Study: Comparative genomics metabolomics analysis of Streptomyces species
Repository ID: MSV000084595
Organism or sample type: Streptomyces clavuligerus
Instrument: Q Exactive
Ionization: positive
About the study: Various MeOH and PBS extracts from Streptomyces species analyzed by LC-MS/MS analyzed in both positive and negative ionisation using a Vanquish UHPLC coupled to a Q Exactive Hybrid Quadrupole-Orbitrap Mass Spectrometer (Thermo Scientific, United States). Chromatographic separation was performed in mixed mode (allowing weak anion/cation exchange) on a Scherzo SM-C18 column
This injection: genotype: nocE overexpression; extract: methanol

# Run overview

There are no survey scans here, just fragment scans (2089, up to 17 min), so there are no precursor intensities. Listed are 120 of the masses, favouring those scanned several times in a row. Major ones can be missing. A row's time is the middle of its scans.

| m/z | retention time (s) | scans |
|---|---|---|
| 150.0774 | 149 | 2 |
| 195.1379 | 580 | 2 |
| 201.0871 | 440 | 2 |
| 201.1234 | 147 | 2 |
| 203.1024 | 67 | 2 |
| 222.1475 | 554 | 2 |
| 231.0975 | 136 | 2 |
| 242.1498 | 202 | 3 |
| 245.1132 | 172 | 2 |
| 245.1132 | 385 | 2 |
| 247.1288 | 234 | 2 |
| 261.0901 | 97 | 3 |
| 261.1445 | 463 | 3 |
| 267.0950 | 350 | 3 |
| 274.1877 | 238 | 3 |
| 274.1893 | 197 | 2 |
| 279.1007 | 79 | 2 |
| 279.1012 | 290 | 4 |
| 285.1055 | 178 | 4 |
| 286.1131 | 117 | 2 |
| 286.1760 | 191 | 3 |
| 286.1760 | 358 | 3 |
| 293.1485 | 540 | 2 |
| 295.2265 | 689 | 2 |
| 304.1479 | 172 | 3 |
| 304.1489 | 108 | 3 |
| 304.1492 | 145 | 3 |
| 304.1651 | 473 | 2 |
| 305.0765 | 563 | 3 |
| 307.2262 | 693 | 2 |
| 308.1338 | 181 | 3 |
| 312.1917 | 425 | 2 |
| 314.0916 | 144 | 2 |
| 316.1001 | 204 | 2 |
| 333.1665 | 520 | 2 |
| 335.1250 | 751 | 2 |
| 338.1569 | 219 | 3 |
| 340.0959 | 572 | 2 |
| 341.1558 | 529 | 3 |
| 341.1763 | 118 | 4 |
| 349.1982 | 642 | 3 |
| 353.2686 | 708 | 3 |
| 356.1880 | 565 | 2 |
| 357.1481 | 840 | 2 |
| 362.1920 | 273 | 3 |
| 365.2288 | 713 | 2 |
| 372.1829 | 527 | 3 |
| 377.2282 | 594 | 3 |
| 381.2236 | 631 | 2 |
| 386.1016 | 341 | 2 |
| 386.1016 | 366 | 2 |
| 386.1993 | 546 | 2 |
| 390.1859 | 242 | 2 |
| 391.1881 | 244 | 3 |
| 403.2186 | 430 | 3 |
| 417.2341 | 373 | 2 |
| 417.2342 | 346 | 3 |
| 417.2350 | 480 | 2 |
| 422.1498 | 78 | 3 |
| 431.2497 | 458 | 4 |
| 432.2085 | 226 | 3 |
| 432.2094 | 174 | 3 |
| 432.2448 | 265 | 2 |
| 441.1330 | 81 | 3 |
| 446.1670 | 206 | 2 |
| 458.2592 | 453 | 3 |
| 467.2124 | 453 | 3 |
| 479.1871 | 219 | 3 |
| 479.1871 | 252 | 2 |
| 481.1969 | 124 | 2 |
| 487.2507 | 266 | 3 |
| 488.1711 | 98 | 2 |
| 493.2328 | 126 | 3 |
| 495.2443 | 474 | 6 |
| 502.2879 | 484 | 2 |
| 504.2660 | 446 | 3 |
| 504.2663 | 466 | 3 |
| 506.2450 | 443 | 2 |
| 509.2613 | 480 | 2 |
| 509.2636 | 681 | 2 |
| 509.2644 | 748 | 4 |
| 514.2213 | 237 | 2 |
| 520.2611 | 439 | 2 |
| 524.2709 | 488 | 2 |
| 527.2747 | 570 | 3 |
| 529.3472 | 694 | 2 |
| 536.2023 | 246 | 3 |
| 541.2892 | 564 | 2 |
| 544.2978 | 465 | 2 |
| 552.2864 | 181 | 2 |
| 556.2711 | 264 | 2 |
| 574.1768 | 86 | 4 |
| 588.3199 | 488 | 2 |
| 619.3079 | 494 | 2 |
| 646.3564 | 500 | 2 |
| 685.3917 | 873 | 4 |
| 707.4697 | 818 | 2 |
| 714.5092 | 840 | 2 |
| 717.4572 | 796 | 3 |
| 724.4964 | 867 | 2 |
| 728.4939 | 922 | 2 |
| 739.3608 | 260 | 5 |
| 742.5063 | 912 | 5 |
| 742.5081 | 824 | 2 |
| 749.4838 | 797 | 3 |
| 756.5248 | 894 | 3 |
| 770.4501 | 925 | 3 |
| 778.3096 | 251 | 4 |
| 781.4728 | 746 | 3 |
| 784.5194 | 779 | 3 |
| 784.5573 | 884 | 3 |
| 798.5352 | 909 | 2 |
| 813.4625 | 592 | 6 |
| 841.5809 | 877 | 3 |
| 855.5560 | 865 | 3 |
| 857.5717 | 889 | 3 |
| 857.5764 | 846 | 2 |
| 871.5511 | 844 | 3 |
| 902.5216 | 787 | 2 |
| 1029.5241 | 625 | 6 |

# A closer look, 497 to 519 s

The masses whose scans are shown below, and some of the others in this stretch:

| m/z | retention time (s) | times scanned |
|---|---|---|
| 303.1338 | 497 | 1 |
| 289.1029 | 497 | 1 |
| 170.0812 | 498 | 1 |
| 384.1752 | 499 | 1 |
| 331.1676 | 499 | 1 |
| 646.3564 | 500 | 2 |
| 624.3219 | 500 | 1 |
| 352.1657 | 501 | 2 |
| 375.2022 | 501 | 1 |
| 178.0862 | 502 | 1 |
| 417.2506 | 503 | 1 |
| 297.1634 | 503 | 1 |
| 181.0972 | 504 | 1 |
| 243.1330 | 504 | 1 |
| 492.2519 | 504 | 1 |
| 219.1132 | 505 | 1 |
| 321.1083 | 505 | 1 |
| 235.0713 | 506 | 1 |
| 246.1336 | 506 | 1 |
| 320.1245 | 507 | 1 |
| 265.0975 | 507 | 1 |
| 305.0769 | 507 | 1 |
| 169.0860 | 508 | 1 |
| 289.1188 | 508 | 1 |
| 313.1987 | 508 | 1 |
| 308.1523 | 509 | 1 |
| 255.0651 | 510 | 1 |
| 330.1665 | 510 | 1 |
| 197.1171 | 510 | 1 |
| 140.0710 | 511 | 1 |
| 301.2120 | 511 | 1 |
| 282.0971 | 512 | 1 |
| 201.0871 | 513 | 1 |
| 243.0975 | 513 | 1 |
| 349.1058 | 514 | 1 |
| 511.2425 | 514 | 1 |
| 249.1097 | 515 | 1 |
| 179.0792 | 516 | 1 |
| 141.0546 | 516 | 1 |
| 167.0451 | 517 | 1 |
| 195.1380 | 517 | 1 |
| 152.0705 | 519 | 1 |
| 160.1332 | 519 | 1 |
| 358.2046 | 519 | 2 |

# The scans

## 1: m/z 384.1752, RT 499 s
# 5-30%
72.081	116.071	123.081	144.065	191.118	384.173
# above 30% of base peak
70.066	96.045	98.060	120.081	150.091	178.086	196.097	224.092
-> Low-mass fragments fit 150.091 C9H12NO+, 144.065 C6H10NO3+, 123.081 C8H11O+, 120.081 C8H10N+, 116.071 C5H10NO2+, 98.060 C5H8NO+, 96.045 C5H6NO+, 72.081 C4H10N+, 70.066 C4H8N+. Formula candidates: C17H26N3O7+ 0.29.

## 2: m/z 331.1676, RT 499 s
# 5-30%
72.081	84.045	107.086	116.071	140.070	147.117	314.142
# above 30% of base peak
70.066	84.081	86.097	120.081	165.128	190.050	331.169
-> Tentative composition C15H27N2O4S+. (p = 0.61).
Fragment ions:
70.066 = C4H8N+
72.081 = C4H10N+
84.045 = C4H6NO+
84.081 = C5H10N+
86.097 = C5H12N+
107.086 = C8H11+
116.071 = C5H10NO2+
120.081 = C8H10N+
140.070 = C7H10NO2+
147.117 = C11H15+
165.128 = C11H17O+
314.142 = C15H24NO4S+
331.169 = precursor

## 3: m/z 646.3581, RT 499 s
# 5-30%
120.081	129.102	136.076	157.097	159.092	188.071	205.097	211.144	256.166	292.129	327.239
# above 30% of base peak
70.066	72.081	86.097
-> Low-mass fragments fit 159.092 C10H11N2+, 157.097 C7H13N2O2+, 136.076 C8H10NO+, 129.102 C6H13N2O+, 120.081 C8H10N+, 86.097 C5H12N+, 72.081 C4H10N+, 70.066 C4H8N+.

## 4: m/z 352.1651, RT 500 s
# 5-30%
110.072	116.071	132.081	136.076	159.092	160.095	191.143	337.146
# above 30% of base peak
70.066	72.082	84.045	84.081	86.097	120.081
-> Likely H-phe-trp-oh, NC(Cc1ccccc1)C(=O)NC(Cc1c[nH]c2ccccc12)C(=O)O or a close isomer (C20H21N3O3, [M+H]+). A better scan would help confirm this. (p = 0.72).
Fragment ions:
70.066 = C4H8N+
72.082 = C4H10N+
84.045 = C4H6NO+
84.081 = C5H10N+
86.097 = C5H12N+
110.072 = C5H8N3+
116.071 = C5H10NO2+
120.081 = C8H10N+
132.081 = C9H10N+
136.076 = C8H10NO+
159.092 = C10H11N2+

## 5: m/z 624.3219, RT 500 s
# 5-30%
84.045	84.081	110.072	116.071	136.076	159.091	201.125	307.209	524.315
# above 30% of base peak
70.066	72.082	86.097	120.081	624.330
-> Low-mass fragments fit 136.076 C8H10NO+, 120.081 C8H10N+, 116.071 C5H10NO2+, 110.072 C5H8N3+, 86.097 C5H12N+, 84.081 C5H10N+, 84.045 C4H6NO+.

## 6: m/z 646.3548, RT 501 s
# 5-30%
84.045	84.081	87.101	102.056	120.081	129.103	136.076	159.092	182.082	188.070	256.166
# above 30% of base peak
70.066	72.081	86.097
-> Low-mass fragments fit 159.092 C10H11N2+, 136.076 C8H10NO+, 129.103 C6H13N2O+, 120.081 C8H10N+, 102.056 C4H8NO2+, 86.097 C5H12N+, 84.081 C5H10N+, 84.045 C4H6NO+, 72.081 C4H10N+.

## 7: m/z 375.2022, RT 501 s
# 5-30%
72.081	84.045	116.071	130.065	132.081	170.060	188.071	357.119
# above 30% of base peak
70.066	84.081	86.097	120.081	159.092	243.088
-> C19H27N4O4+; most likely C19H26N4O4 as [M+H]+. No structure assigned. A better scan would help confirm this. (p = 0.74).
Fragment ions:
70.066 = C4H8N+
72.081 = C4H10N+
84.045 = C4H6NO+
84.081 = C5H10N+
86.097 = C5H12N+
116.071 = C5H10NO2+
120.081 = C8H10N+
130.065 = C9H8N+
132.081 = C9H10N+
159.092 = C10H11N2+
170.060 = C11H8NO+
188.071 = C11H10NO2+
243.088 = C12H11N4O2+
Possible structures for C19H26N4O4 [M+H]+ (probability):
CCC(C)C(N)C(=O)NCC(=O)NC(Cc1c[nH]c2ccccc12)C(=O)O 0.20
other 0.80

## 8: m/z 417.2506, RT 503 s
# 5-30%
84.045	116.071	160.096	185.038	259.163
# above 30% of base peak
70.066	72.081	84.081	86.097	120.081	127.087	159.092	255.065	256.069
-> Tentative composition C22H33N4O4+. The call may need more than this one scan. (p = 0.55).
Fragment ions:
70.066 = C4H8N+
72.081 = C4H10N+
84.045 = C4H6NO+
84.081 = C5H10N+
86.097 = C5H12N+
116.071 = C5H10NO2+
120.081 = C8H10N+
127.087 = C6H11N2O+
159.092 = C10H11N2+
Possible structures for C22H32N4O4 [M+H]+ (probability):
CCC(C)C(NC(=O)C(NC(=O)C(N)Cc1c[nH]c2ccccc12)C(C)C)C(=O)O 0.17
CC(C)CC(NC(=O)C(NC(=O)C(N)Cc1c[nH]c2ccccc12)C(C)C)C(=O)O 0.07
other 0.76

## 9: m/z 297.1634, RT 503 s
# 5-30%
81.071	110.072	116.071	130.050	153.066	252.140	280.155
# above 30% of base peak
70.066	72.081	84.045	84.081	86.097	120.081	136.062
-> Low-mass fragments fit 153.066 C7H9N2O2+, 120.081 C8H10N+, 116.071 C5H10NO2+, 110.072 C5H8N3+, 86.097 C5H12N+, 84.081 C5H10N+, 84.045 C4H6NO+, 81.071 C6H9+, 72.081 C4H10N+, 70.066 C4H8N+.

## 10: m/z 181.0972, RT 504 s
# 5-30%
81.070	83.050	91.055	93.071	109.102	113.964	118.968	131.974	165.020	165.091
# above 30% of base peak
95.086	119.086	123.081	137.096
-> Tentative composition C9H13N2O2+. (p = 0.59).
Fragment ions:
81.070 = C6H9+
83.050 = C5H7O+
91.055 = C7H7+
93.071 = C7H9+
95.086 = C7H11+
109.102 = C8H13+
123.081 = C8H11O+

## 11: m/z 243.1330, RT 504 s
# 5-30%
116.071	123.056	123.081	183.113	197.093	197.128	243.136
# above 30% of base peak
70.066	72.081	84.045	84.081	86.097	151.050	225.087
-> Tentative composition C11H19N2O4+. A better scan would help confirm this. (p = 0.71).
Fragment ions:
70.066 = C4H8N+
72.081 = C4H10N+
84.045 = C4H6NO+
84.081 = C5H10N+
86.097 = C5H12N+
116.071 = C5H10NO2+
123.056 = C6H7N2O+
123.081 = C8H11O+
183.113 = C9H15N2O2+
197.093 = C9H13N2O3+
197.128 = C10H17N2O2+
243.136 = precursor

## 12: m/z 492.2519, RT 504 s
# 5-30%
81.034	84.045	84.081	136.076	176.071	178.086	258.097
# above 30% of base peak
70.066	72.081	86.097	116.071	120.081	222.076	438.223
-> Low-mass fragments fit 136.076 C8H10NO+, 120.081 C8H10N+, 116.071 C5H10NO2+, 86.097 C5H12N+, 84.081 C5H10N+, 84.045 C4H6NO+, 81.034 C5H5O+, 72.081 C4H10N+, 70.066 C4H8N+. Formula candidates: C25H38N3O5S+ 0.32.

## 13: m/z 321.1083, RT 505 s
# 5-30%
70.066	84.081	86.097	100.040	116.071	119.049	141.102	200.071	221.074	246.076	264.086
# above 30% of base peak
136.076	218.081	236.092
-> Neutral losses: C2H5NO2 to 246.076. Formula candidates: C15H17N2O6+ 0.58. Top candidate: [M+H]+ of C15H16N2O6. Assuming C15H17N2O6+: fragment formulas: 264.086 C13H14NO5+, 246.076 C13H12NO4+, 236.092 C12H14NO4+, 218.081 C12H12NO3+, 200.071 C12H10NO2+, 141.102 C7H13N2O+, 136.076 C8H10NO+, 119.049 C8H7O+, 116.071 C5H10NO2+, 100.040 C4H6NO2+, 86.097 C5H12N+, 84.081 C5H10N+, 70.066 C4H8N+.

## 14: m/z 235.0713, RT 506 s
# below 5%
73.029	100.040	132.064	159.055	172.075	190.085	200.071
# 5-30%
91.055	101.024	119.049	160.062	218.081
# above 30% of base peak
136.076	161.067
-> Low-mass fragments fit 160.062 C7H6N5+, 136.076 C8H10NO+, 101.024 C4H5O3+, 91.055 C7H7+.

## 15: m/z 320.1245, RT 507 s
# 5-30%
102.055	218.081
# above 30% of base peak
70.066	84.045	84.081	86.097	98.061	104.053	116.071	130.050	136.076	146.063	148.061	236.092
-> Tentative composition C15H18N3O5+. A better scan would help confirm this. (p = 0.80).
Fragment ions:
70.066 = C4H8N+
84.045 = C4H6NO+
84.081 = C5H10N+
86.097 = C5H12N+
98.061 = C5H8NO+
102.055 = C4H8NO2+
116.071 = C5H10NO2+
130.050 = C5H8NO3+
136.076 = C8H10NO+
148.061 = C5H10NO4+
218.081 = C12H12NO3+
236.092 = C12H14NO4+

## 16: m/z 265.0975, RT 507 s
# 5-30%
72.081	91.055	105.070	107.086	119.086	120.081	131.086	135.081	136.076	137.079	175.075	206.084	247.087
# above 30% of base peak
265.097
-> The ion is C16H13N2O2+. A better scan would help confirm this.

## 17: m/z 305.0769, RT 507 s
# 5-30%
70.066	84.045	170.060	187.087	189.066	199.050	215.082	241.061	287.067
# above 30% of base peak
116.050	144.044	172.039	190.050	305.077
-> C14H13N2O6+; most likely C14H12N2O6 as [M+H]+. No structure assigned. (p = 0.98). Class: Carboxylic acids and derivatives.
Fragment ions:
70.066 = C4H8N+
84.045 = C4H6NO+
116.050 = C8H6N+
144.044 = C9H6NO+
170.060 = C11H8NO+
172.039 = C10H6NO2+
187.087 = C11H11N2O+
189.066 = C10H9N2O2+
190.050 = C10H8NO3+
199.050 = C11H7N2O2+
215.082 = C12H11N2O2+
241.061 = C13H9N2O3+
287.067 = C14H11N2O5+
305.077 = precursor
Possible structures for C14H12N2O6 [M+H]+ (probability):
2-(2-oxo-1,2-dihydroquinoline-4-carboxamido)succinic acid, O=C(O)CC(NC(=O)c1cc(O)nc2ccccc12)C(=O)O 0.17
other 0.83

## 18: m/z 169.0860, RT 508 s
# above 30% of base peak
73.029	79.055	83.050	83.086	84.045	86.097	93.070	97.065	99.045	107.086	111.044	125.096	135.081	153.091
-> Neutral losses: CO2 to 125.096, C3H2O3 to 83.086. Low-mass fragments fit 135.081 C9H11O+, 125.096 C8H13O+, 111.044 C6H7O2+, 107.086 C8H11+, 99.045 C5H7O2+, 97.065 C6H9O+, 93.070 C7H9+, 83.086 C6H11+, 83.050 C5H7O+, 79.055 C6H7+, 73.029 C3H5O2+.

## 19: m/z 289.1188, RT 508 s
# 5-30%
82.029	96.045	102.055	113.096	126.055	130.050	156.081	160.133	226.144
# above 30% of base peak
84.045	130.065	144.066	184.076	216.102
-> Formula candidates: C15H17N2O4+ 0.62. Top candidate: [M+H]+ of C15H16N2O4. Assuming C15H17N2O4+: assigned ions: 216.102 C13H14NO2+, 184.076 C12H10NO+, 156.081 C11H10N+, 144.066 C6H10NO3+, 130.065 C9H8N+, 130.050 C5H8NO3+, 126.055 C6H8NO2+, 113.096 C7H13O+, 102.055 C4H8NO2+, 96.045 C5H6NO+, 84.045 C4H6NO+, 82.029 C4H4NO+.

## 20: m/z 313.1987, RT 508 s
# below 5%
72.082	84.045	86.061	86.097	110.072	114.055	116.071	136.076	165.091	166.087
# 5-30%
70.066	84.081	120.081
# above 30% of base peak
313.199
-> Low-mass fragments fit 136.076 C8H10NO+, 120.081 C8H10N+, 110.072 C5H8N3+, 86.097 C5H12N+, 86.061 C4H8NO+, 84.081 C5H10N+, 84.045 C4H6NO+, 70.066 C4H8N+.

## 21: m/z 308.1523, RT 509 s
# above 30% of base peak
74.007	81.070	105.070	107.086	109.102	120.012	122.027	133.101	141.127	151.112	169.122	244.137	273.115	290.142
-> C13H26NO5S+; most likely C13H25NO5S as [M+H]+. No structure assigned. (p = 0.97). Class: Carboxylic acids and derivatives.
Fragment ions:
74.007 = C2H4NS+
81.070 = C6H9+
105.070 = C8H9+
107.086 = C8H11+
109.102 = C8H13+
120.012 = C3H6NO2S+
122.027 = C3H8NO2S+
133.101 = C10H13+
141.127 = C9H17O+
151.112 = C10H15O+
169.122 = C10H17O2+
244.137 = C12H22NO2S+
273.115 = C13H21O4S+
290.142 = C13H24NO4S+

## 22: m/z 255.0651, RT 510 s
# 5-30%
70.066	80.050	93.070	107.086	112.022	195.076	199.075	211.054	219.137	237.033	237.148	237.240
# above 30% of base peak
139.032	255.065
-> Low-mass fragments fit 93.070 C7H9+, 80.050 C5H6N+, 70.066 C4H8N+.

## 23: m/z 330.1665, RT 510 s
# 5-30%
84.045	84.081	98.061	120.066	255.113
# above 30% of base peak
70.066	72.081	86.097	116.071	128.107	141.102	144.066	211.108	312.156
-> C14H24N3O6+; most likely C14H23N3O6 as [M+H]+. No structure assigned. (p = 0.75).
Fragment ions:
70.066 = C4H8N+
72.081 = C4H10N+
84.045 = C4H6NO+
84.081 = C5H10N+
86.097 = C5H12N+
98.061 = C5H8NO+
116.071 = C5H10NO2+
120.066 = C4H10NO3+
128.107 = C7H14NO+
141.102 = C7H13N2O+
144.066 = C6H10NO3+
211.108 = C10H15N2O3+
312.156 = C14H22N3O5+

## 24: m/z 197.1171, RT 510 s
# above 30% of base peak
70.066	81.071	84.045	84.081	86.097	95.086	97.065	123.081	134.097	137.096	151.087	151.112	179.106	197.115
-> Neutral losses: H2O to 179.106, CH2O2 to 151.112, C2H4O2 to 137.096. Low-mass fragments fit 151.112 C10H15O+, 151.087 C8H11N2O+, 137.096 C9H13O+, 134.097 C9H12N+, 123.081 C8H11O+, 97.065 C6H9O+, 95.086 C7H11+, 86.097 C5H12N+, 81.071 C6H9+.

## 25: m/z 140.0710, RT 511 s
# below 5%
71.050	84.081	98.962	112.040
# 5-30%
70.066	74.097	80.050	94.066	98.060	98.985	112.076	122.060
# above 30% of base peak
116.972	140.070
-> The ion is C7H10NO2+. Some main peaks are unassigned, so the spectrum may be mixed.

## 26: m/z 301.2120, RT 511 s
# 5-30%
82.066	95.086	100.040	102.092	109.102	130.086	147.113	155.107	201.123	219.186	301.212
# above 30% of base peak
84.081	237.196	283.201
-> C15H29N2O4+; most likely C15H28N2O4 as [M+H]+. No structure assigned. (p = 0.84). Class: Carboxylic acids and derivatives.
Fragment ions:
82.066 = C5H8N+
84.081 = C5H10N+
95.086 = C7H11+
100.040 = C4H6NO2+
102.092 = C5H12NO+
109.102 = C8H13+
130.086 = C6H12NO2+
147.113 = C6H15N2O2+
155.107 = C9H15O2+
201.123 = C9H17N2O3+
219.186 = C14H23N2+
237.196 = C14H25N2O+
283.201 = C15H27N2O3+
301.212 = precursor

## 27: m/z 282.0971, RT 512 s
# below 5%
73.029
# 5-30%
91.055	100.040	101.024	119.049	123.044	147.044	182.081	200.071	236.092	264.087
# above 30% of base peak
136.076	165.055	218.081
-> [M+H]+ of C13H15NO6, probably O=C(O)CCC(=O)NC(Cc1ccc(O)cc1)C(=O)O. (p = 0.74). Class: Carboxylic acids and derivatives.
Fragment ions:
73.029 = C3H5O2+
91.055 = C7H7+ benzyl/tropylium
100.040 = C4H6NO2+
101.024 = C4H5O3+
119.049 = C8H7O+
123.044 = C7H7O2+
136.076 = C8H10NO+ tyrosine immonium
147.044 = C9H7O2+
165.055 = C9H9O3+
182.081 = C9H12NO3+
200.071 = C12H10NO2+
218.081 = C12H12NO3+
236.092 = C12H14NO4+
264.087 = C13H14NO5+
Possible structures for C13H15NO6 [M+H]+ (probability):
O=C(O)CCC(=O)NC(Cc1ccc(O)cc1)C(=O)O 0.74
other 0.26

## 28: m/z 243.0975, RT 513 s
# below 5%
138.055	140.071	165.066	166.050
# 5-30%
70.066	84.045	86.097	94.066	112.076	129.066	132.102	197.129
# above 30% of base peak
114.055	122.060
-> The ion is C10H15N2O5+. (p = 0.99).
Fragment ions:
70.066 = C4H8N+
84.045 = C4H6NO+
86.097 = C5H12N+
94.066 = C6H8N+
112.076 = C6H10NO+
114.055 = C5H8NO2+
122.060 = C7H8NO+
129.066 = C5H9N2O2+
138.055 = C7H8NO2+

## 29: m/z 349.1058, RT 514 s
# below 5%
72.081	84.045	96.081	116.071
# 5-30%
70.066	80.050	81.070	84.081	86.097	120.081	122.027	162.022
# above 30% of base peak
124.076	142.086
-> Low-mass fragments fit 142.086 C7H12NO2+, 124.076 C7H10NO+, 120.081 C8H10N+, 86.097 C5H12N+, 84.081 C5H10N+, 81.070 C6H9+, 80.050 C5H6N+, 70.066 C4H8N+. Formula candidates: C13H21N2O7S+ 0.33.

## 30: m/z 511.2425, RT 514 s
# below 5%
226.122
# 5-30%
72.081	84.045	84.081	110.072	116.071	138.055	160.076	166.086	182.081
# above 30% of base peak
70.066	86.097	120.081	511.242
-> Low-mass fragments fit 120.081 C8H10N+, 116.071 C5H10NO2+, 110.072 C5H8N3+, 86.097 C5H12N+, 84.081 C5H10N+, 84.045 C4H6NO+, 72.081 C4H10N+, 70.066 C4H8N+.

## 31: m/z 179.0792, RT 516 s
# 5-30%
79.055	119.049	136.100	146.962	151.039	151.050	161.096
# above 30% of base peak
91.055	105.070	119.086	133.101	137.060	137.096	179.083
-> Low-mass fragments fit 79.055 C6H7+.

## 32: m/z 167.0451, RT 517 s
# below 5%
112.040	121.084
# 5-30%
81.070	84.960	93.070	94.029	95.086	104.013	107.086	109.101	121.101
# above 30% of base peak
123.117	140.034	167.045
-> Tentative composition C7H7N2O3+. (p = 0.61).
Fragment ions:
94.029 = C5H4NO+
112.040 = C5H6NO2+
140.034 = C6H6NO3+
167.045 = precursor
Possible structures for C7H6N2O3 [M+H]+ (probability):
6-carbamoylpyridine-2-carboxylic acid, NC(=O)c1cccc(C(=O)O)n1 0.10
other 0.90

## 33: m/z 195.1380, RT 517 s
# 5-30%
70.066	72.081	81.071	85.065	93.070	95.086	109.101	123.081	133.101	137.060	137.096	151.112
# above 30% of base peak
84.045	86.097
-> Low-mass fragments fit 151.112 C10H15O+, 137.096 C9H13O+, 133.101 C10H13+, 123.081 C8H11O+, 109.101 C8H13+, 95.086 C7H11+, 93.070 C7H9+, 86.097 C5H12N+, 85.065 C5H9O+, 81.071 C6H9+, 72.081 C4H10N+.

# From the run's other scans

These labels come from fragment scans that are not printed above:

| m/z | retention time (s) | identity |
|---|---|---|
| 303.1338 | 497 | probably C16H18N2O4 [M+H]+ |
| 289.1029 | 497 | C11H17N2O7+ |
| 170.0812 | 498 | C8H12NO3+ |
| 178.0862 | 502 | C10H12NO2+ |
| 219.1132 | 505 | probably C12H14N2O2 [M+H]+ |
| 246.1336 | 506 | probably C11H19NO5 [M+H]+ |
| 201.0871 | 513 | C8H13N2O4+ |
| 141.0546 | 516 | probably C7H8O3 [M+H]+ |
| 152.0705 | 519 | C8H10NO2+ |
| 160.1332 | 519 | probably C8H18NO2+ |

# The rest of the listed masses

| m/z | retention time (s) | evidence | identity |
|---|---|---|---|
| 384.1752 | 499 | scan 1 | unknown |
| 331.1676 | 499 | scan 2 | tentatively C15H27N2O4S+ |
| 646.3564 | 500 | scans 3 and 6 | unknown |
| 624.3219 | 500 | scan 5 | unknown |
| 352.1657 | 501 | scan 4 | likely H-phe-trp-oh or an isomer, C20H21N3O3 [M+H]+ |
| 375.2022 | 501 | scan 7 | probably C19H26N4O4 [M+H]+ |
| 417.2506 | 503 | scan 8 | tentatively C22H33N4O4+ |
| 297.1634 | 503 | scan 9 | unknown |
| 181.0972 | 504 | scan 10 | tentatively C9H13N2O2+ |
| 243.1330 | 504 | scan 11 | tentatively C11H19N2O4+ |
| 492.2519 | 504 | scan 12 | unknown |
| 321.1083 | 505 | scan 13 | unknown |
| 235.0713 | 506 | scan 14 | unknown |
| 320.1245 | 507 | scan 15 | tentatively C15H18N3O5+ |
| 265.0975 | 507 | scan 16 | probably C16H13N2O2+ |
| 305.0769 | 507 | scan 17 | probably C14H12N2O6 [M+H]+ |
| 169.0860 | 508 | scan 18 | unknown |
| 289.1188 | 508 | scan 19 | unknown |
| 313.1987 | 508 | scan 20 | unknown |
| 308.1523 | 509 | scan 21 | probably C13H25NO5S [M+H]+ |
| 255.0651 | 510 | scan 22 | unknown |
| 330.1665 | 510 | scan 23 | probably C14H23N3O6 [M+H]+ |
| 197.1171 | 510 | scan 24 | unknown |
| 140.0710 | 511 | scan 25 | probably C7H10NO2+ (the spectrum may be mixed) |
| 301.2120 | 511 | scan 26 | probably C15H28N2O4 [M+H]+ |
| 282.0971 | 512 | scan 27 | likely O=C(O)CCC(=O)NC(Cc1ccc(O)cc1)C(=O)O, C13H15NO6 [M+H]+ |
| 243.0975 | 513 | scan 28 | C10H15N2O5+ |
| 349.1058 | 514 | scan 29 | unknown |
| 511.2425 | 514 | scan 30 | unknown |
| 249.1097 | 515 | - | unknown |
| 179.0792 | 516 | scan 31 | unknown |
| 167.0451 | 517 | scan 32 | tentatively C7H7N2O3+ |
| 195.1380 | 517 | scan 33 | unknown |
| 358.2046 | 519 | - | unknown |